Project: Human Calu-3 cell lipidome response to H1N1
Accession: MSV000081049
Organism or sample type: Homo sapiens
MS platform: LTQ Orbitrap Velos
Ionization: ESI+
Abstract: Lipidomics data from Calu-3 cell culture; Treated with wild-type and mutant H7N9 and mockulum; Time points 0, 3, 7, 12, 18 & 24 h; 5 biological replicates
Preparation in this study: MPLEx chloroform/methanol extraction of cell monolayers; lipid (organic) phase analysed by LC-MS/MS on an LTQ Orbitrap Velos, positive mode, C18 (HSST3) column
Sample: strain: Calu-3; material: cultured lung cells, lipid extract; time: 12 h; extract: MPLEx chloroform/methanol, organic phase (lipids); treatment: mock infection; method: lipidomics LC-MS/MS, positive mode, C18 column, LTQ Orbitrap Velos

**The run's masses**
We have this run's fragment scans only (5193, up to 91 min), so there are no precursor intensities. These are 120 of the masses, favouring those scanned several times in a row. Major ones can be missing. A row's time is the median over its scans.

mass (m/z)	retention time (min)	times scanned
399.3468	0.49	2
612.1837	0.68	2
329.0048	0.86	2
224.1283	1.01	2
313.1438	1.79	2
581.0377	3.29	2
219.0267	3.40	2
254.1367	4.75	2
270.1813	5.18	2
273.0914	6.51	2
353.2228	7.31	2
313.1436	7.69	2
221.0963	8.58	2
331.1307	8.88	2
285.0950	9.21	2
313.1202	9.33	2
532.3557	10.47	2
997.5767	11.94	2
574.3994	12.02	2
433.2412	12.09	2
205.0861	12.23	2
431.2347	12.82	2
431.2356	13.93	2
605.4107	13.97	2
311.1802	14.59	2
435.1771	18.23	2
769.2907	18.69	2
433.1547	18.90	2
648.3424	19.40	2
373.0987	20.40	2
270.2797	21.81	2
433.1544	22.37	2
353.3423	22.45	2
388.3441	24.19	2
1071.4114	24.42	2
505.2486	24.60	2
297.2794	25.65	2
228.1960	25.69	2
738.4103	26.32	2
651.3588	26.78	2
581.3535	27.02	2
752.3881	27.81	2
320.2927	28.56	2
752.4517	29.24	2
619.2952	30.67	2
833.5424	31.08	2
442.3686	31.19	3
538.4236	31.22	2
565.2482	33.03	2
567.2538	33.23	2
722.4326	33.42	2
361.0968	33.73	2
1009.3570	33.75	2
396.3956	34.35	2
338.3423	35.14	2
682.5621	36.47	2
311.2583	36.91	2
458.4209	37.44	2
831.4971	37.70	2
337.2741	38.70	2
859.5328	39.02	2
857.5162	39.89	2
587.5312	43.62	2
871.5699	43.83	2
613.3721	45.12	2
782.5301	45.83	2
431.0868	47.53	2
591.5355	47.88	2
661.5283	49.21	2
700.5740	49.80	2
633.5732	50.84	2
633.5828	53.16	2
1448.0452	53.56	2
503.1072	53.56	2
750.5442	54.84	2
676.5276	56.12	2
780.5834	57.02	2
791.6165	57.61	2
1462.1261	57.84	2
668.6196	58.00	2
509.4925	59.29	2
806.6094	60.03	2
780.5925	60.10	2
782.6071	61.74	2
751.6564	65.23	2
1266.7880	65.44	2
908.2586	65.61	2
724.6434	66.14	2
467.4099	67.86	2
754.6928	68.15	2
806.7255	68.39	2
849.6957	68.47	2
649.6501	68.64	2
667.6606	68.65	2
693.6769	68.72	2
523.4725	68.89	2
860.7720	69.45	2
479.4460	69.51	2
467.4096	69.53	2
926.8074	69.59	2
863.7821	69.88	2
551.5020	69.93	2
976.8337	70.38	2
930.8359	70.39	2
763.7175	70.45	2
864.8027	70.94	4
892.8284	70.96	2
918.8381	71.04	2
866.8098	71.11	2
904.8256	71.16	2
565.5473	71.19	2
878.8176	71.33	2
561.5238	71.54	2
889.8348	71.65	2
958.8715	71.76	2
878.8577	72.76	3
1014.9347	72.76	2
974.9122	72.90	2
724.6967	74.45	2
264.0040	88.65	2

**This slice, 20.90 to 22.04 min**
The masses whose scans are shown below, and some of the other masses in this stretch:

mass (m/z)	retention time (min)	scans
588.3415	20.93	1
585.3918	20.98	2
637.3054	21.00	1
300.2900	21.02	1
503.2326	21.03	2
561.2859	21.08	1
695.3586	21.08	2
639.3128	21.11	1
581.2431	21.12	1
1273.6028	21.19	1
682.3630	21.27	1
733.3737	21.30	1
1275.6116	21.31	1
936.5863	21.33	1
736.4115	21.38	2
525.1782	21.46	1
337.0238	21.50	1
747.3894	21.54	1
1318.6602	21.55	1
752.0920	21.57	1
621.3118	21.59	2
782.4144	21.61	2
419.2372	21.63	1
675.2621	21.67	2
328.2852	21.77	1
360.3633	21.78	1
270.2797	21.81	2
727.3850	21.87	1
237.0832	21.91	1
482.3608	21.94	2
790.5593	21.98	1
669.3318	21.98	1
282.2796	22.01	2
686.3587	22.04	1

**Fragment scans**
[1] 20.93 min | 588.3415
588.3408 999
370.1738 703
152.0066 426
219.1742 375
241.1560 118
[M+Na]+ of C33H47N3O5, probably CC(C)(C)c1cc(Cn2c(=O)[nH]c(=O)n(Cc3cc(C(C)(C)C)c(O)c(C(C)(C)C)c3)c2=O)cc(C(C)(C)C)c1O. Class: Benzene and substituted derivatives.
Structure candidates for C33H47N3O5 [M+Na]+, most likely first: CC(C)(C)c1cc(Cn2c(=O)[nH]c(=O)n(Cc3cc(C(C)(C)C)c(O)c(C(C)(C)C)c3)c2=O)cc(C(C)(C)C)c1O (75%); other (25%)
Annotated peaks: 588.3408 C33H47N3NaO5+ precursor; 370.1738 C18H25N3NaO4+; 219.1742 C15H23O+ (*Cc1cc(C(C)(C)C)c(O)c(C(C)(C)C)c1); 152.0066 C3H3N3NaO3+

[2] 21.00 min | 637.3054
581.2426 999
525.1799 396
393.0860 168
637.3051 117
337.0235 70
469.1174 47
Mass differences fit C4H8 to 581.2426. Candidate ion formulas, none certain: C27H50NaO15+, score 0.68. The first would be C27H50O15 as [M+Na]+. If C27H50NaO15+: fragment formulas: 581.2426 C23H42NaO15+, 525.1799 C19H34NaO15+, 469.1174 C15H26NaO15+, 393.0860 C11H21O15+. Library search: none.

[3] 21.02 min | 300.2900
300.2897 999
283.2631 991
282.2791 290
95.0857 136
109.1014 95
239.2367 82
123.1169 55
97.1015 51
Tentatively Palmitoylethanolamide, CCCCCCCCCCCCCCCC(=O)NCCO or a related isomer (C18H37NO2, [M+H]+). Class: Organonitrogen compounds.
Annotated peaks: 300.2897 C18H38NO2+ precursor; 283.2631 C18H35O2+ (loss of NH3); 282.2791 C18H36NO+ (loss of H2O); 239.2367 C16H31O+ (loss of C2H7NO); 123.1169 C9H15+; 109.1014 C8H13+; 97.1015 C7H13+; 95.0857 C7H11+

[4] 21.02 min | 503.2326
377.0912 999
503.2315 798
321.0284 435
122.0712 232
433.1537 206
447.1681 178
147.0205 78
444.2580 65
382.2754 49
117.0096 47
Mass differences fit C4H8 to 447.1681. Fragments with one fitting formula: 122.0712 C6H8N3+. No formula scored well. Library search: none.

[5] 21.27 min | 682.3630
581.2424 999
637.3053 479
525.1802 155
Mass differences fit C2H7N to 637.3053. Candidate ion formulas, none certain: C31H56NO15+, score 0.26. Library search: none.

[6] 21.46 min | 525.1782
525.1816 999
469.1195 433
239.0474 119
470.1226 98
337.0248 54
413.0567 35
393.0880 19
Tentative composition C25H35O8P2+. A better scan would help confirm this.
Structure candidates for C25H34O8P2 [M+H]+, most likely first: CC(C)(C)c1ccc(OP2(=O)OCC3(CO2)COP(=O)(Oc2ccc(C(C)(C)C)cc2)OC3)cc1 (in silico) (8%); CC(C)(C)c1ccccc1OP1(=O)OCC2(CO1)COP(=O)(Oc1ccccc1C(C)(C)C)OC2 (in silico) (3%); other (89%)
Annotated peaks: 525.1816 C25H35O8P2+ precursor; 469.1195 C21H27O8P2+ (loss of C4H8); 413.0567 C17H19O8P2+; 337.0248 C11H15O8P2+; 239.0474 C11H12O4P+

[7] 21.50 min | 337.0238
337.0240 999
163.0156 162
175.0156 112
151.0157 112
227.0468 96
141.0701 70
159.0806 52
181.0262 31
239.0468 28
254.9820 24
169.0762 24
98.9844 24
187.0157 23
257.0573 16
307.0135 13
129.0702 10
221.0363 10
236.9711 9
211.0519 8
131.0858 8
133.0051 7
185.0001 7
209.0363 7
Probably not a sample metabolite as such: calcium adduct ion, CaC13H13O8+.

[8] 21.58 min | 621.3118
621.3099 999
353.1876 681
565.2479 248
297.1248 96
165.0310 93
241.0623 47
Tentative composition C33H51O7P2+.
Structure candidates for C33H50O7P2 [M+H]+, most likely first: CC(C)(C)c1ccc(OP2(=O)OCC3(CO2)COP(=O)(c2ccc(C(C)(C)C)cc2C(C)(C)C)OC3)c(C(C)(C)C)c1 (in silico) (14%); other (86%)
Annotated peaks: 621.3099 C33H51O7P2+ precursor; 565.2479 C29H43O7P2+ (loss of C4H8); 353.1876 C19H30O4P+; 297.1248 C15H22O4P+; 241.0623 C11H14O4P+; 165.0310 C5H10O4P+

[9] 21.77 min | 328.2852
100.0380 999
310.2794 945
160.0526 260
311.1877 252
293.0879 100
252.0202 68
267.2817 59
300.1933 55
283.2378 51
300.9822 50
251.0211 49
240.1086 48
Tentative composition C19H38NO3+.

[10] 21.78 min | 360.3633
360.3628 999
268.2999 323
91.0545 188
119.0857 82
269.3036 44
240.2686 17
[M]+ of C25H46N: Cetalkonium, CCCCCCCCCCCCCCCC[N+](C)(C)Cc1ccccc1, or an isomer much like it. Class: Benzene and substituted derivatives.
Structure candidates for C25H46N [M]+, most likely first: Cetalkonium, CCCCCCCCCCCCCCCC[N+](C)(C)Cc1ccccc1 (48%); other (52%)
Annotated peaks: 360.3628 C25H46N+ precursor; 268.2999 C18H38N+ (loss of C7H8); 240.2686 C16H34N+; 119.0857 C9H11+; 91.0545 C7H7+

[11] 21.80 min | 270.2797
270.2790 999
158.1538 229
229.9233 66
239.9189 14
C17H36NO+; most likely C17H35NO as [M+H]+. No structure assigned.
Structure candidates for C17H35NO [M+H]+, most likely first: N-octylnonanamide, CCCCCCCCNC(=O)CCCCCCCC (12%); other (88%)
Annotated peaks: 270.2790 C17H36NO+ precursor; 158.1538 C9H20NO+

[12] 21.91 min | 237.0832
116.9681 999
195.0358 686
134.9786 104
Reads as inorganic or metal-containing ion.

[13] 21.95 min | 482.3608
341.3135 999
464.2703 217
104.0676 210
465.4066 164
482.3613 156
Composition C24H53NO6P+; not identified further. A better scan would help confirm this.

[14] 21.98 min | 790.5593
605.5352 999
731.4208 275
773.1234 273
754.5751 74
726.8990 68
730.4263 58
A weak lead: PC 34:2;O2, C42H81NO10P, [M]+.
Annotated peaks: 605.5352 C35H73O7+

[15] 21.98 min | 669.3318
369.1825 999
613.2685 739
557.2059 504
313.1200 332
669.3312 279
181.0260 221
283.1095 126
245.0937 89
Mass differences fit C4H8 to 613.2685. Candidate ion formulas, none certain: C41H46N2NaO5+, score 0.14. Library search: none.

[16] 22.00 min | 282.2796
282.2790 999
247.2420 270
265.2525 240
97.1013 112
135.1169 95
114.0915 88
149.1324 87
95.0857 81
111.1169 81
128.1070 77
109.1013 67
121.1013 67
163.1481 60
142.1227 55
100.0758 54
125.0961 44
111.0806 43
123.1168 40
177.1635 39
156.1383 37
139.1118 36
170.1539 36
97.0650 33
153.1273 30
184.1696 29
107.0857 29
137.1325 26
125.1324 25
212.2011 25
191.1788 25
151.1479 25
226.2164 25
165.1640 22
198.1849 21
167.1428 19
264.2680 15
C18H35NO, seen as [M+H]+: FA 18:1 amide. The chain is known only by its carbons and double bonds. (fatty acid amide).
Annotated peaks: 282.2790 C18H36NO+ precursor; 265.2525 C18H33O+ (loss of NH3); 247.2420 C18H31+ (loss of H2O + NH3); 226.2164 C14H28NO+ (loss of C4H8); 212.2011 C13H26NO+ (loss of C5H10); 198.1849 C12H24NO+ (loss of C6H12); 184.1696 C11H22NO+ (loss of C7H14); 170.1539 C10H20NO+; 167.1428 C11H19O+; 165.1640 C12H21+; 156.1383 C9H18NO+; 153.1273 C10H17O+; 151.1479 C11H19+; 149.1324 C11H17+; 142.1227 C8H16NO+; 139.1118 C9H15O+; 137.1325 C10H17+; 135.1169 C10H15+; 128.1070 C7H14NO+; 125.1324 C9H17+; 125.0961 C8H13O+; 123.1168 C9H15+; 121.1013 C9H13+; 114.0915 C6H12NO+; 111.1169 C8H15+; 111.0806 C7H11O+; 109.1013 C8H13+; 107.0857 C8H11+; 100.0758 C5H10NO+; 97.1013 C7H13+; 97.0650 C6H9O+; 95.0857 C7H11+

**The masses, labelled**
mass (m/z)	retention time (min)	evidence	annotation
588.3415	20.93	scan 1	likely CC(C)(C)c1cc(Cn2c(=O)[nH]c(=O)n(Cc3cc(C(C)(C)C)c(O)c(C(C)(C)C)c3)c2=O)cc(C(C)(C)C)c1O, C33H47N3O5 [M+Na]+, usually a lab contaminant
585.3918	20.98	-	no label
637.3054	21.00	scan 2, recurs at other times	no label (perhaps background, or a peak's tail)
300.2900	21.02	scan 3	tentatively Palmitoylethanolamide or an isomer, C18H37NO2 [M+H]+
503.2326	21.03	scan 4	no label
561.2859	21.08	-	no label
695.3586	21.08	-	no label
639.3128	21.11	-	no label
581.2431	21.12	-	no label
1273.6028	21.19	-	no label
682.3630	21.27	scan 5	no label
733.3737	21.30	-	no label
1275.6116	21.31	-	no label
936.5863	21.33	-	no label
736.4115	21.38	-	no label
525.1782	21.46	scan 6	tentatively C25H35O8P2+
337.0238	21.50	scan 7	probably a calcium adduct ion
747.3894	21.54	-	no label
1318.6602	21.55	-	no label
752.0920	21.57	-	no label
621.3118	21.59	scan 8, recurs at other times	tentatively C33H51O7P2+ (perhaps background, or a peak's tail)
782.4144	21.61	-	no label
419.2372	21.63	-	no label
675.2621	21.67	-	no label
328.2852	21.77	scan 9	tentatively C19H38NO3+
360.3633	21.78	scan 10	Cetalkonium or an isomer, C25H46N [M]+, usually a lab contaminant
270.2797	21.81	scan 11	probably C17H35NO [M+H]+
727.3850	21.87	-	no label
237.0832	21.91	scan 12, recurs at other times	probably an inorganic or metal-containing ion (perhaps background, or a peak's tail)
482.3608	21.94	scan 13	probably C24H53NO6P+
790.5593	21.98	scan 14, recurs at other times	tentatively PC 34:2;O2, C42H81NO10P [M]+ (perhaps background, or a peak's tail)
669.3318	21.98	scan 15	no label
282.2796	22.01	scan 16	putatively FA 18:1 amide, C18H35NO [M+H]+, usually a lab contaminant
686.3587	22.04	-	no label